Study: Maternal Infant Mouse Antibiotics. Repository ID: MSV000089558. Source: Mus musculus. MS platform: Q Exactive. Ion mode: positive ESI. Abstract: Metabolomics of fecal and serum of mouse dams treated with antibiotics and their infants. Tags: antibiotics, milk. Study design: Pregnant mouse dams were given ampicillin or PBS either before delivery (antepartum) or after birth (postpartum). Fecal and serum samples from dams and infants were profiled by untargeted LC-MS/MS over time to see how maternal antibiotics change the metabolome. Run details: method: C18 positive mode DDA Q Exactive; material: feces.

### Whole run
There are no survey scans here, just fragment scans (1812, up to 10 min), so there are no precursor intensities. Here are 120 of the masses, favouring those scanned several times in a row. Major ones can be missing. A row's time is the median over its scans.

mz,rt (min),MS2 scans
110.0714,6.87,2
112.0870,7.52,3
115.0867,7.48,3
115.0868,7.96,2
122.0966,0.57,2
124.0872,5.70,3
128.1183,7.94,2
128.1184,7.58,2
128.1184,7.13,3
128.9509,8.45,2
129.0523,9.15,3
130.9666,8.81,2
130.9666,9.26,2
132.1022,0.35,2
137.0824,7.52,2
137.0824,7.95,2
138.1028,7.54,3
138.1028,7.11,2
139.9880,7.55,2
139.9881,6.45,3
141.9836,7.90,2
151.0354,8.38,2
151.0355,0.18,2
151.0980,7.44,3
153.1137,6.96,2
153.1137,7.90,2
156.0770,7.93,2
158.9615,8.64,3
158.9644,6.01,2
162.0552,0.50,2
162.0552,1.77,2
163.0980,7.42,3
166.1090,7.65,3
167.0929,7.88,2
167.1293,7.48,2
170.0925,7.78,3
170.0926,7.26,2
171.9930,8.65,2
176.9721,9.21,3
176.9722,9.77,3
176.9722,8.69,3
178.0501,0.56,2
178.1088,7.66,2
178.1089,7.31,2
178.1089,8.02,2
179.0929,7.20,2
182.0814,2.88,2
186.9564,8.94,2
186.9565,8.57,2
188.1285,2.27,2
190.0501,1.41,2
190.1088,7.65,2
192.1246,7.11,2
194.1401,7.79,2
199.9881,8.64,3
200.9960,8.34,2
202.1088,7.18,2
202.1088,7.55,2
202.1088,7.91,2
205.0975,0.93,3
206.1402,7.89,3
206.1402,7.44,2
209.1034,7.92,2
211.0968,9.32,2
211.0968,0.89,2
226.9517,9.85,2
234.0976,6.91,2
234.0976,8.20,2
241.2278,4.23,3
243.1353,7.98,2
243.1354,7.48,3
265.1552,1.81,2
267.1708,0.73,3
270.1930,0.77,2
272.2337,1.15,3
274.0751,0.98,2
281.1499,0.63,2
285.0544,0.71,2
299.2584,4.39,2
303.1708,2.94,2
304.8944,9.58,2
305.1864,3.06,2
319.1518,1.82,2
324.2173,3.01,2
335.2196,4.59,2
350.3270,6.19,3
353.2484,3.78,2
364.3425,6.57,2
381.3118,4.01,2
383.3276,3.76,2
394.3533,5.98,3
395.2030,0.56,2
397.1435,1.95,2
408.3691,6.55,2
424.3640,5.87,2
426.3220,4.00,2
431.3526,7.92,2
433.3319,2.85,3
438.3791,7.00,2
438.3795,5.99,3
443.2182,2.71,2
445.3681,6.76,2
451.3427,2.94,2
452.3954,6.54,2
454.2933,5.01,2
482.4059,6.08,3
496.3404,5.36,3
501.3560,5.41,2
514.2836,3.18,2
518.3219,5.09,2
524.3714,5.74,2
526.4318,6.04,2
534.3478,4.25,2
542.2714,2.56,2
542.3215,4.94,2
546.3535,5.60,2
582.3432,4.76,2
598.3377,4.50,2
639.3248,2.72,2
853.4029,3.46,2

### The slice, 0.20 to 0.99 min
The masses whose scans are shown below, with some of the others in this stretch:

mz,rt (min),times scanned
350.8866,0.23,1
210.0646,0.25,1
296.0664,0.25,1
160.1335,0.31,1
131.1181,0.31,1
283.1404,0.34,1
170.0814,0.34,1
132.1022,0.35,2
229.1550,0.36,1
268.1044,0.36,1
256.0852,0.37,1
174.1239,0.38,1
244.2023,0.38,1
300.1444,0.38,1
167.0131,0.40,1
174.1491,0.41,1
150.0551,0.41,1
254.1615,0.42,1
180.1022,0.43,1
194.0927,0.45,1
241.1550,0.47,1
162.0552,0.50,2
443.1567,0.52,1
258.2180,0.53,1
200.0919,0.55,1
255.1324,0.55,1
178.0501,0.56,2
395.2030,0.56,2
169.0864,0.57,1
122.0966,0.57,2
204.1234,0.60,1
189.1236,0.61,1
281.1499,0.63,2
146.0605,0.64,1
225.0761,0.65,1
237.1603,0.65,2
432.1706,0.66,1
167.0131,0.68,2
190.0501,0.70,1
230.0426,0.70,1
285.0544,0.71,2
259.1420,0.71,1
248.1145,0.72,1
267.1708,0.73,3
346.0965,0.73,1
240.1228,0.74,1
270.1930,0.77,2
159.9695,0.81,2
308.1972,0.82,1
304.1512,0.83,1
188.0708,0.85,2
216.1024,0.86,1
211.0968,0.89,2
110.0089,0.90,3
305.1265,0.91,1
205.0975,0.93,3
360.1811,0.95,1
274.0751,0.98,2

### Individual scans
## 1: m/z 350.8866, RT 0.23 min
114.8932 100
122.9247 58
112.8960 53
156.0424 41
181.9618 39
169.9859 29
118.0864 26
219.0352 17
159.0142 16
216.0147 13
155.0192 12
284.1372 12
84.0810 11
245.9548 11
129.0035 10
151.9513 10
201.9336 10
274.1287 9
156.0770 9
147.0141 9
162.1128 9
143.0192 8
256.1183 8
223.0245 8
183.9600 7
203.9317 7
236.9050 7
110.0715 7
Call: Low-mass fragments fit 118.0864 C5H12NO2+, 110.0715 C5H8N3+, 84.0810 C5H10N+.

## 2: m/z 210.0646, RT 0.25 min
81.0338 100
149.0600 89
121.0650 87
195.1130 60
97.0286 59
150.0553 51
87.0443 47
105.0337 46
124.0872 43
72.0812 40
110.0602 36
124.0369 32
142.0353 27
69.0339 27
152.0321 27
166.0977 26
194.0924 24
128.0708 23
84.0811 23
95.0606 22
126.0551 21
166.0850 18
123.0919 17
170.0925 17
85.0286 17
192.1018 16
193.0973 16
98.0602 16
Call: Low-mass fragments fit 128.0708 C6H10NO2+, 98.0602 C5H8NO+, 95.0606 C5H7N2+, 87.0443 C4H7O2+, 85.0286 C4H5O2+, 81.0338 C5H5O+, 72.0812 C4H10N+, 69.0339 C4H5O+.

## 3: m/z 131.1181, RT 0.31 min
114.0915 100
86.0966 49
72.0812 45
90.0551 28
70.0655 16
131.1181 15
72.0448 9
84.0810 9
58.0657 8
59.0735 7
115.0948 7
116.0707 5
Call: The ion is C6H15N2O+.
Fragment ions:
  58.0657: C3H8N+ loss of C3H7NO
  70.0655: C4H8N+ loss of C2H7NO
  72.0448: C3H6NO+ loss of C3H9N
  72.0812: C4H10N+ loss of C2H5NO
  84.0810: C5H10N+ loss of CH5NO
  86.0966: C5H12N+ loss of CH3NO
  114.0915: C6H12NO+ loss of NH3
  131.1181: C6H15N2O+ precursor

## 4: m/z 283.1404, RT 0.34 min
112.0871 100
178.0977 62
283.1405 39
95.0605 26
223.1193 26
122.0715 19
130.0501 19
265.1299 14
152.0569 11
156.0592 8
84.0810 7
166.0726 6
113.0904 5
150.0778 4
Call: C12H19N4O4+; most likely C12H18N4O4 as [M+H]+. No structure assigned.
Possible structures for C12H18N4O4 [M+H]+ (probability):
  CC(=O)NC(CCC(=O)NCCc1cnc[nH]1)C(=O)O: 49%
  CC(=O)NC(CCC(=O)O)C(=O)NCCc1cnc[nH]1 (in silico): 3%
  none of these: 48%
Fragment ions:
  84.0810: C5H10N+ loss of C7H9N3O4
  95.0605: C5H7N2+ loss of C7H12N2O4
  112.0871: C5H10N3+ loss of C7H9NO4
  122.0715: C6H8N3+ loss of C6H11NO4
  130.0501: C5H8NO3+ loss of C7H11N3O
  178.0977: C9H12N3O+ loss of C3H7NO3
  223.1193: C10H15N4O2+ loss of C2H4O2
  265.1299: C12H17N4O3+ loss of H2O
  283.1405: C12H19N4O4+ precursor

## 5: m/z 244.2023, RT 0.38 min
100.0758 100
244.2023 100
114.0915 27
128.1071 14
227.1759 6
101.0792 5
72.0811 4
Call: C12H26N3O2+; most likely C12H25N3O2 as [M+H]+. No structure assigned.
Possible structures for C12H25N3O2 [M+H]+ (probability):
  CCC(=O)NCCCCNCCCNC(C)=O (in silico): 17%
  CCC(=O)NCCCNCCCCNC(C)=O (in silico): 4%
  none of these: 79%
Fragment ions:
  72.0811: C4H10N+ loss of C8H16N2O2
  100.0758: C5H10NO+ loss of C7H16N2O
  114.0915: C6H12NO+ loss of C6H14N2O
  128.1071: C7H14NO+ loss of C5H12N2O
  227.1759: C12H23N2O2+ loss of NH3
  244.2023: C12H26N3O2+ precursor

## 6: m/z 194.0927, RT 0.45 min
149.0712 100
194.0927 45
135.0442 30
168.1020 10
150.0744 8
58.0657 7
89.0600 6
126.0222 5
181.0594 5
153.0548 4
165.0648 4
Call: Tentative composition C9H12N3O2+.
Fragment ions:
  58.0657: C3H8N+ loss of C6H4N2O2
  135.0442: C8H7O2+ loss of CH5N3
  149.0712: C8H9N2O+ loss of CH3NO
  194.0927: C9H12N3O2+ precursor

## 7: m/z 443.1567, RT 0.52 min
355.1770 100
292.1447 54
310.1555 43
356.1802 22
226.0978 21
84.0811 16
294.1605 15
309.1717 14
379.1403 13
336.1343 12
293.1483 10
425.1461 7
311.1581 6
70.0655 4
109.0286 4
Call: Mass differences fit CH2O2 + H2O to 379.1403. Ranked ion formulas (unconfirmed): C21H23N4O7+ 0.77. If right, neutral C21H22N4O7, [M+H]+. Assuming C21H23N4O7+: peaks explained: 425.1461 C21H21N4O6+, 379.1403 C20H19N4O4+, 355.1770 C19H23N4O3+, 336.1343 C19H18N3O3+, 310.1555 C18H20N3O2+, 309.1717 C18H21N4O+, 294.1605 C18H20N3O+, 292.1447 C18H18N3O+, 226.0978 C13H12N3O+, 109.0286 C6H5O2+, 84.0811 C5H10N+, 70.0655 C4H8N+.

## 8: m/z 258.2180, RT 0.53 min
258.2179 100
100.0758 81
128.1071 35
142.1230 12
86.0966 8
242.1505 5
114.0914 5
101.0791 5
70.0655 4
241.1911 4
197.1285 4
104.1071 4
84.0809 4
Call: C13H28N3O2+; most likely C13H27N3O2 as [M+H]+. No structure assigned.
Possible structures for C13H27N3O2 [M+H]+ (probability):
  CCCC(=O)NCCCCNCCCNC(C)=O (in silico): 12%
  CCCC(=O)NCCCNCCCCNC(C)=O (in silico): 5%
  none of these: 83%
Fragment ions:
  70.0655: C4H8N+ loss of C9H20N2O2
  84.0809: C5H10N+ loss of C8H18N2O2
  86.0966: C5H12N+ loss of C8H16N2O2
  100.0758: C5H10NO+ loss of C8H18N2O
  104.1071: C5H14NO+ loss of C8H14N2O
  114.0914: C6H12NO+ loss of C7H16N2O
  128.1071: C7H14NO+ loss of C6H14N2O
  142.1230: C8H16NO+ loss of C5H12N2O
  241.1911: C13H25N2O2+ loss of NH3
  258.2179: C13H28N3O2+ precursor

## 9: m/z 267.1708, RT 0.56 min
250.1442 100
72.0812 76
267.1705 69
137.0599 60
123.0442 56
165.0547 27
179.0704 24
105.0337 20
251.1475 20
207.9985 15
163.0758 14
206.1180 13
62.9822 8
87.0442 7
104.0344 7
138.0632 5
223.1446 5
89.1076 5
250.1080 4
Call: Tentatively COc1cc(CCC(=O)NCCCCN)ccc1O or a related isomer (C14H22N2O3, [M+H]+).
Possible structures for C14H22N2O3 [M+H]+ (probability):
  COc1cc(CCC(=O)NCCCCN)ccc1O: 41%
  N-(5-aminopentyl)-3-(3,4-dihydroxyphenyl)propanamide, NCCCCCNC(=O)CCc1ccc(O)c(O)c1: 7%
  COc1ccc(CCC(=O)NCCCCN)cc1O (in silico): 3%
  none of these: 49%
Fragment ions:
  72.0812: C4H10N+ loss of C10H13NO3
  87.0442: C4H7O2+ loss of C10H16N2O
  89.1076: C4H13N2+ loss of C10H10O3
  104.0344: C3H6NO3+ loss of C11H17N
  105.0337: C7H5O+ loss of C7H18N2O2
  123.0442: C7H7O2+ loss of C7H16N2O
  137.0599: C8H9O2+ loss of C6H14N2O
  163.0758: C10H11O2+ loss of C4H12N2O
  165.0547: C9H9O3+ loss of C5H14N2
  179.0704: C10H11O3+ loss of C4H12N2
  206.1180: C12H16NO2+ loss of C2H7NO
  223.1446: C12H19N2O2+ loss of C2H4O
  250.1442: C14H20NO3+ loss of NH3
  267.1705: C14H23N2O3+ precursor

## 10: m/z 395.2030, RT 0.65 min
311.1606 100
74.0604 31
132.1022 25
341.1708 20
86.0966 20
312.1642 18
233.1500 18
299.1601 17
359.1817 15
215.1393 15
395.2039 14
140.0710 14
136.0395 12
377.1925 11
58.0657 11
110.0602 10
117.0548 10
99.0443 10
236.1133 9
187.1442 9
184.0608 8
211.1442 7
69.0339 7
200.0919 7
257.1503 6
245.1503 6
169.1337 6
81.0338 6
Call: C16H31N2O9+; most likely C16H30N2O9 as [M+H]+. No structure assigned.
Fragment ions:
  58.0657: C3H8N+
  69.0339: C4H5O+
  74.0604: C3H8NO+
  81.0338: C5H5O+
  86.0966: C5H12N+
  99.0443: C5H7O2+
  110.0602: C6H8NO+
  117.0548: C5H9O3+
  132.1022: C6H14NO2+
  136.0395: C7H6NO2+
  140.0710: C7H10NO2+
  169.1337: C9H17N2O+
  184.0608: C8H10NO4+
  187.1442: C9H19N2O2+
  200.0919: C9H14NO4+ loss of C7H17NO5
  211.1442: C11H19N2O2+ loss of C5H12O7
  215.1393: C10H19N2O3+ loss of C6H12O6
  233.1500: C10H21N2O4+ loss of C6H10O5
  236.1133: C9H18NO6+ loss of C7H13NO3
  245.1503: C11H21N2O4+ loss of C5H10O5
  257.1503: C12H21N2O4+ loss of C4H10O5
  299.1601: C14H23N2O5+
  311.1606: C15H23N2O5+
  341.1708: C16H25N2O6+ loss of 3 H2O
  359.1817: C16H27N2O7+ loss of 2 H2O
  377.1925: C16H29N2O8+ loss of H2O
  395.2039: C16H31N2O9+ precursor

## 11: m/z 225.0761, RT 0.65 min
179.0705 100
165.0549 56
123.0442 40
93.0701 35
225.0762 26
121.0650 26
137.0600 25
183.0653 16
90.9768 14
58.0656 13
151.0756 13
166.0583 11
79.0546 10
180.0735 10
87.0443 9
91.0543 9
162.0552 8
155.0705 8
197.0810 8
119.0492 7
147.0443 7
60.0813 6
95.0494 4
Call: C11H13O5+; most likely C11H12O5 as [M+H]+. No structure assigned.
Fragment ions:
  79.0546: C6H7+ loss of C5H6O5
  87.0443: C4H7O2+ loss of C7H6O3
  91.0543: C7H7+ loss of C4H6O5
  93.0701: C7H9+ loss of C4H4O5
  95.0494: C6H7O+ loss of C5H6O4
  119.0492: C8H7O+ loss of C3H6O4
  121.0650: C8H9O+ loss of C3H4O4
  123.0442: C7H7O2+ loss of C4H6O3
  137.0600: C8H9O2+ loss of C3H4O3
  147.0443: C9H7O2+ loss of C2H6O3
  151.0756: C9H11O2+ loss of C2H2O3
  155.0705: C8H11O3+ loss of C3H2O2
  165.0549: C9H9O3+ loss of C2H4O2
  179.0705: C10H11O3+ loss of CH2O2
  183.0653: C9H11O4+ loss of C2H2O
  197.0810: C10H13O4+ loss of CO
  225.0762: C11H13O5+ precursor

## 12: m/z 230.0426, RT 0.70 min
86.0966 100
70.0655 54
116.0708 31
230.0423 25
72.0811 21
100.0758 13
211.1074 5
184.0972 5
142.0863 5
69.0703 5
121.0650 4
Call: Tentative composition C10H9NNaO4+. Another ion of the same compound would help confirm this. Much of the strong signal is not assigned to this ion.

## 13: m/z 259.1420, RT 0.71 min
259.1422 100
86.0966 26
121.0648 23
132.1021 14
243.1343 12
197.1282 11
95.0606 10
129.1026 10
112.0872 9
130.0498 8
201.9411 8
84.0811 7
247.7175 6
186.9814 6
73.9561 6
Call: C13H20N2NaO2+; most likely C13H20N2O2 as [M+Na]+. No structure assigned. Another ion of the same compound would help confirm this.
Fragment ions:
  84.0811: C5H10N+ loss of C8H10NNaO2
  86.0966: C5H12N+ loss of C8H8NNaO2
  95.0606: C5H7N2+ loss of C8H13NaO2
  121.0648: C8H9O+ loss of C5H11N2NaO
  129.1026: C6H13N2O+ loss of C7H7NaO
  130.0498: C6H7N2Na+•
  132.1021: C6H14NO2+ loss of C7H6NNa
  197.1282: C10H17N2O2+ loss of C3H3Na
  259.1422: C13H20N2NaO2+ precursor

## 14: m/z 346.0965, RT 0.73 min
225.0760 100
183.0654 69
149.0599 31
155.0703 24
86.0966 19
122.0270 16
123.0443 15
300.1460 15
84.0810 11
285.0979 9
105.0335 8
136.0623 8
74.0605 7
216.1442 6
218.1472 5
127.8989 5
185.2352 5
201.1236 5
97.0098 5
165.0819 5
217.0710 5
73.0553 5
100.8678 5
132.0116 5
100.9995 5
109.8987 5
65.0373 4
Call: C14H20NO7S+; most likely C14H19NO7S as [M+H]+. No structure assigned.
Possible structures for C14H19NO7S [M+H]+ (probability):
  COc1cc(C(CC(=O)O)SCC(N)C(=O)O)cc(OC)c1O (in silico): 19%
  none of these: 81%
Fragment ions:
  74.0605: C3H8NO+
  84.0810: C5H10N+
  86.0966: C5H12N+
  105.0335: C7H5O+
  122.0270: C3H8NO2S+
  123.0443: C7H7O2+
  132.0116: C4H6NO2S+
  149.0599: C9H9O2+ loss of C5H11NO5S
  155.0703: C8H11O3+ loss of C6H9NO4S
  183.0654: C9H11O4+ loss of C5H9NO3S
  217.0710: C9H13O6+ loss of C5H7NOS
  225.0760: C11H13O5+ loss of C3H7NO2S
  285.0979: C13H17O7+ loss of CH3NS

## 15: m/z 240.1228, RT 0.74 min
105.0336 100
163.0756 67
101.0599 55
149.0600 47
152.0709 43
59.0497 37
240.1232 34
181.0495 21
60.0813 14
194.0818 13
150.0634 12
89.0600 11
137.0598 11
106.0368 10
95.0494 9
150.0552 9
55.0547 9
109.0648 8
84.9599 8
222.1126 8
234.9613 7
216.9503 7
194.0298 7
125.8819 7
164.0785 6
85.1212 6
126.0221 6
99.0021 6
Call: Tentative composition C12H18NO4+. Another ion of the same compound would help confirm this.
Fragment ions:
  55.0547: C4H7+ loss of C8H11NO4
  59.0497: C3H7O+ loss of C9H11NO3
  60.0813: C3H10N+ loss of C9H8O4
  89.0600: C4H9O2+ loss of C8H9NO2
  95.0494: C6H7O+ loss of C6H11NO3
  101.0599: C5H9O2+ loss of C7H9NO2
  105.0336: C7H5O+ loss of C5H13NO3
  109.0648: C7H9O+ loss of C5H9NO3
  137.0598: C8H9O2+ loss of C4H9NO2
  149.0600: C9H9O2+ loss of C3H9NO2
  150.0552: C8H8NO2+ loss of C4H10O2
  152.0709: C8H10NO2+ loss of C4H8O2
  163.0756: C10H11O2+ loss of C2H7NO2
  181.0495: C9H9O4+ loss of C3H9N
  194.0818: C10H12NO3+ loss of C2H6O
  222.1126: C12H16NO3+ loss of H2O
  240.1232: C12H18NO4+ precursor

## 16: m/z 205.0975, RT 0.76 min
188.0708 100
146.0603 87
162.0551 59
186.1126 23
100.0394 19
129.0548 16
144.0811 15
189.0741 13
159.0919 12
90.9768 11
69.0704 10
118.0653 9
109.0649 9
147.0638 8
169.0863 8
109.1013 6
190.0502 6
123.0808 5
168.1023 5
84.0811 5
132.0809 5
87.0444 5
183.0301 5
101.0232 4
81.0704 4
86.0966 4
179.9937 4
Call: The ion is C11H13N2O2+.
Fragment ions:
  69.0704: C5H9+ loss of C6H4N2O2
  81.0704: C6H9+ loss of C5H4N2O2
  84.0811: C5H10N+ loss of C6H3NO2
  87.0444: C4H7O2+ loss of C7H6N2
  100.0394: C4H6NO2+ loss of C7H7N
  109.0649: C7H9O+ loss of C4H4N2O
  109.1013: C8H13+ loss of C3N2O2
  118.0653: C8H8N+ loss of C3H5NO2
  123.0808: C8H11O+ loss of C3H2N2O
  132.0809: C9H10N+ loss of C2H3NO2
  144.0811: C10H10N+ loss of CH3NO2
  146.0603: C9H8NO+ loss of C2H5NO
  159.0919: C10H11N2+ loss of CH2O2
  162.0551: C9H8NO2+ loss of C2H5N
  188.0708: C11H10NO2+ loss of NH3

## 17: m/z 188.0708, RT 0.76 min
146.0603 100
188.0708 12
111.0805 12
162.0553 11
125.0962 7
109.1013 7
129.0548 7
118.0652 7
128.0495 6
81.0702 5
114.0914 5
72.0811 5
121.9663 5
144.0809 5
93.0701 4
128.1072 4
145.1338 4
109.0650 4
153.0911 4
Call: The ion is C11H10NO2+.
Fragment ions:
  118.0652: C8H8N+ loss of C3H2O2
  128.0495: C9H6N+ loss of C2H4O2
  144.0809: C10H10N+ loss of CO2
  146.0603: C9H8NO+ loss of C2H2O
  162.0553: C9H8NO2+ loss of C2H2
  188.0708: C11H10NO2+ precursor

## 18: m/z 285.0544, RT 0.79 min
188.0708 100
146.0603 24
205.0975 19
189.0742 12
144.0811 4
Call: [M+H]+ of C11H12N2O5S, probably 3-(1H-indol-3-yl)-2-(sulfoamino)propanoic acid, O=C(O)C(Cc1c[nH]c2ccccc12)NS(=O)(=O)O.
Possible structures for C11H12N2O5S [M+H]+ (probability):
  3-(1H-indol-3-yl)-2-(sulfoamino)propanoic acid, O=C(O)C(Cc1c[nH]c2ccccc12)NS(=O)(=O)O: 71%
  none of these: 29%
Fragment ions:
  144.0811: C10H10N+ loss of CH3NO5S
  146.0603: C9H8NO+ loss of C2H5NO4S
  188.0708: C11H10NO2+ from *C(Cc1c[nH]c2ccccc12)C(=O)O
  205.0975: C11H13N2O2+ from *NC(Cc1c[nH]c2ccccc12)C(=O)O

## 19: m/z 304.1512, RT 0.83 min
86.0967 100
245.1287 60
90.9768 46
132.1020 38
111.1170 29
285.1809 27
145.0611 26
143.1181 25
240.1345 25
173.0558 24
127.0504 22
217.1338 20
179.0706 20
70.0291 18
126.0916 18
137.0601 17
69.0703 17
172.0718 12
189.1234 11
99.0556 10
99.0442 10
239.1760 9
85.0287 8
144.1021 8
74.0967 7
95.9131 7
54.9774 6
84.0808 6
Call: C12H22N3O6+; most likely C12H21N3O6 as [M+H]+. No structure assigned.
Possible structures for C12H21N3O6 [M+H]+ (probability):
  Asp-Gly-Leu, CC(C)CC(NC(=O)CNC(=O)C(N)CC(=O)O)C(=O)O: 14%
  Asp-Gly-Ile, CCC(C)C(NC(=O)CNC(=O)C(N)CC(=O)O)C(=O)O: 8%
  none of these: 78%
Fragment ions:
  69.0703: C5H9+
  70.0291: C3H4NO+
  74.0967: C4H12N+
  84.0808: C5H10N+
  85.0287: C4H5O2+
  86.0967: C5H12N+
  99.0442: C5H7O2+
  99.0556: C4H7N2O+
  111.1170: C8H15+ loss of C4H7N3O6
  126.0916: C7H12NO+ loss of C5H10N2O5
  127.0504: C5H7N2O2+ loss of C7H15NO4
  132.1020: C6H14NO2+ loss of C6H8N2O4
  137.0601: C8H9O2+ loss of C4H13N3O4
  143.1181: C7H15N2O+ loss of C5H7NO5
  144.1021: C7H14NO2+ loss of C5H8N2O4
  145.0611: C5H9N2O3+ loss of C7H13NO3
  172.0718: C6H10N3O3+ loss of C6H12O3
  173.0558: C6H9N2O4+ loss of C6H13NO2
  179.0706: C10H11O3+
  189.1234: C8H17N2O3+ loss of C4H5NO3
  240.1345: C11H18N3O3+ loss of CH2O2 + H2O

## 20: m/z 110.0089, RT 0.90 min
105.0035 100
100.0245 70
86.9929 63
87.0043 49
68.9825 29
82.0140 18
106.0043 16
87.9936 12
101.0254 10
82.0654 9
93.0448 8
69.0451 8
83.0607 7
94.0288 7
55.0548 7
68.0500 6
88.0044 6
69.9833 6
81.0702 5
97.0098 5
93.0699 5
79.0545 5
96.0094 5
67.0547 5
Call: Reads as magnesium adduct ion (MgC3H4NO2+).

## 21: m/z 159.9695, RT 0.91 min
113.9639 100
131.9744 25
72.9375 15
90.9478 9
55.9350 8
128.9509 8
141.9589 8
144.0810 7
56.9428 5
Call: Reads as inorganic or metal-containing ion.

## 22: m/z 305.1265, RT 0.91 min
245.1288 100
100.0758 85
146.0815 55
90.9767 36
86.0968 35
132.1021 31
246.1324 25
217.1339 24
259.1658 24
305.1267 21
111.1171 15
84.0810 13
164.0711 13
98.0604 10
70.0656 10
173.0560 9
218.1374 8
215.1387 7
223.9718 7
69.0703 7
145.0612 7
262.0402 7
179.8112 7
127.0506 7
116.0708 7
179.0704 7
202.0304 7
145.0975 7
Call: The ion is C14H22KN2O3+. Another ion of the same compound would help confirm this.
Fragment ions:
  69.0703: C5H9+
  70.0656: C4H8N+
  84.0810: C5H10N+
  86.0968: C5H12N+
  98.0604: C5H8NO+
  100.0758: C5H10NO+
  111.1171: C8H15+ loss of C6H7KN2O3
  116.0708: C5H10NO2+ loss of C9H12KNO
  127.0506: C5H7N2O2+ loss of C9H15KO
  132.1021: C6H14NO2+ loss of C8H8KNO
  145.0612: C5H9N2O3+ loss of C9H13K
  145.0975: C6H13N2O2+ loss of C8H9KO
  146.0815: C6H12NO3+ loss of C8H10KN
  164.0711: C9H10NO2+ loss of C5H12KNO
  179.0704: C10H11O3+ loss of C4H11KN2
  215.1387: C10H19N2O3+ loss of C4H3K
  217.1339: C13H17N2O+
  305.1267: C14H22KN2O3+ precursor

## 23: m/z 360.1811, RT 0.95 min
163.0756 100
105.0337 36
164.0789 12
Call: [M+NH4]+ of C20H22O5; best candidate, uncertain: Di(propylene glycol) dibenzoate, CC(COCC(C)OC(=O)c1ccccc1)OC(=O)c1ccccc1.
Possible structures for C20H22O5 [M+NH4]+ (probability):
  Di(propylene glycol) dibenzoate, CC(COCC(C)OC(=O)c1ccccc1)OC(=O)c1ccccc1: 63%
  2-(2-benzoyloxypropoxy)propyl benzoate, CC(COC(=O)c1ccccc1)OCC(C)OC(=O)c1ccccc1: 14%
  2-(1-benzoyloxypropan-2-yloxy)propyl benzoate, CC(COC(=O)c1ccccc1)OC(C)COC(=O)c1ccccc1: 6%
  3-(3-benzoyloxypropoxy)propyl benzoate, O=C(OCCCOCCCOC(=O)c1ccccc1)c1ccccc1: 4%
  none of these: 13%
Fragment ions:
  105.0337: C7H5O+
  163.0756: C10H11O2+ loss of C10H15NO3

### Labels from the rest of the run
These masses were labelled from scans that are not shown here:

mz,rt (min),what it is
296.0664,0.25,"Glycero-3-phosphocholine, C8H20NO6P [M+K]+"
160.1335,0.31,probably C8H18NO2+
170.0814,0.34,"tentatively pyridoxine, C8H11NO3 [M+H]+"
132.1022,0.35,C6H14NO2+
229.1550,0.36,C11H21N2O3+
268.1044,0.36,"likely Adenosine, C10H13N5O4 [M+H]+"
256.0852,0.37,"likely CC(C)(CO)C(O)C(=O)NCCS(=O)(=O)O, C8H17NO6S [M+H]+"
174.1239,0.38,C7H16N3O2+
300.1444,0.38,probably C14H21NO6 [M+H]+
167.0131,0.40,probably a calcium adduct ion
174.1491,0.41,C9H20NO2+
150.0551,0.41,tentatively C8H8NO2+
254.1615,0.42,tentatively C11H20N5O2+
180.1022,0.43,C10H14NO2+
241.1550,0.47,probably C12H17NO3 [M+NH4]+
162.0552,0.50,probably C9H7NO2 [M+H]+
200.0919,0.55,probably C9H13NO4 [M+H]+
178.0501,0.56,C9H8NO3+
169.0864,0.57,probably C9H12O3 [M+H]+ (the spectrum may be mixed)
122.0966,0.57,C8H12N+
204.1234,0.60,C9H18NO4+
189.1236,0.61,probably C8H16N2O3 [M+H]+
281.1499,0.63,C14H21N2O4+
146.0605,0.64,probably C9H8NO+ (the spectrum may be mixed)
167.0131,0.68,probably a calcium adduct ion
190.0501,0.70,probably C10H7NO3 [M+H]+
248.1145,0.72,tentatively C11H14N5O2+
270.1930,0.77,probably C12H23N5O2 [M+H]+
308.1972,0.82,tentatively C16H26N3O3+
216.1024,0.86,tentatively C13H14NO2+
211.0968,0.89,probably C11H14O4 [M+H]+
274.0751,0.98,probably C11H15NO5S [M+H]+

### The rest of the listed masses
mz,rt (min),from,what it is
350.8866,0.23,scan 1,no label
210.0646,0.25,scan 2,no label
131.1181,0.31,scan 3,C6H15N2O+
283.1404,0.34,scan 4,probably C12H18N4O4 [M+H]+
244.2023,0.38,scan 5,probably C12H25N3O2 [M+H]+
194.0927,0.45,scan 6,tentatively C9H12N3O2+
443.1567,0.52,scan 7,no label
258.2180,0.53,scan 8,probably C13H27N3O2 [M+H]+
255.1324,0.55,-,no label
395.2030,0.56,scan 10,probably C16H30N2O9 [M+H]+
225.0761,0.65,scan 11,probably C11H12O5 [M+H]+
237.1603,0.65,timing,probably [M+H]+ of the molecule that gives 259.1420 (C13H20N2O2)
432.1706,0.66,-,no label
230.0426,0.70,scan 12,tentatively C10H9NNaO4+ (the spectrum may be mixed)
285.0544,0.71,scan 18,"likely 3-(1H-indol-3-yl)-2-(sulfoamino)propanoic acid, C11H12N2O5S [M+H]+"
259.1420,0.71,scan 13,probably C13H20N2O2 [M+Na]+
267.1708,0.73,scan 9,"tentatively COc1cc(CCC(=O)NCCCCN)ccc1O or an isomer, C14H22N2O3 [M+H]+"
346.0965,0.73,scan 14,probably C14H19NO7S [M+H]+
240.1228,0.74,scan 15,tentatively C12H18NO4+
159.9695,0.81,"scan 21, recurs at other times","probably an inorganic or metal-containing ion (perhaps background, or a peak's tail)"
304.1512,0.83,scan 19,probably C12H21N3O6 [M+H]+
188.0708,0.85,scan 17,C11H10NO2+
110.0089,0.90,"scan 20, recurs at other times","probably a magnesium adduct ion (perhaps background, or a peak's tail)"
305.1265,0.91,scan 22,probably C14H22KN2O3+
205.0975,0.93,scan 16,C11H13N2O2+
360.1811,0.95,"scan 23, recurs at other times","tentatively Di(propylene glycol) dibenzoate, C20H22O5 [M+NH4]+, usually a lab contaminant (perhaps background, or a peak's tail)"

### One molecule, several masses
- At 0.71 min, 2 masses probably come from one molecule, C13H20N2O2: 259.1420 [M+Na]+ and 237.1603 [M+H]+.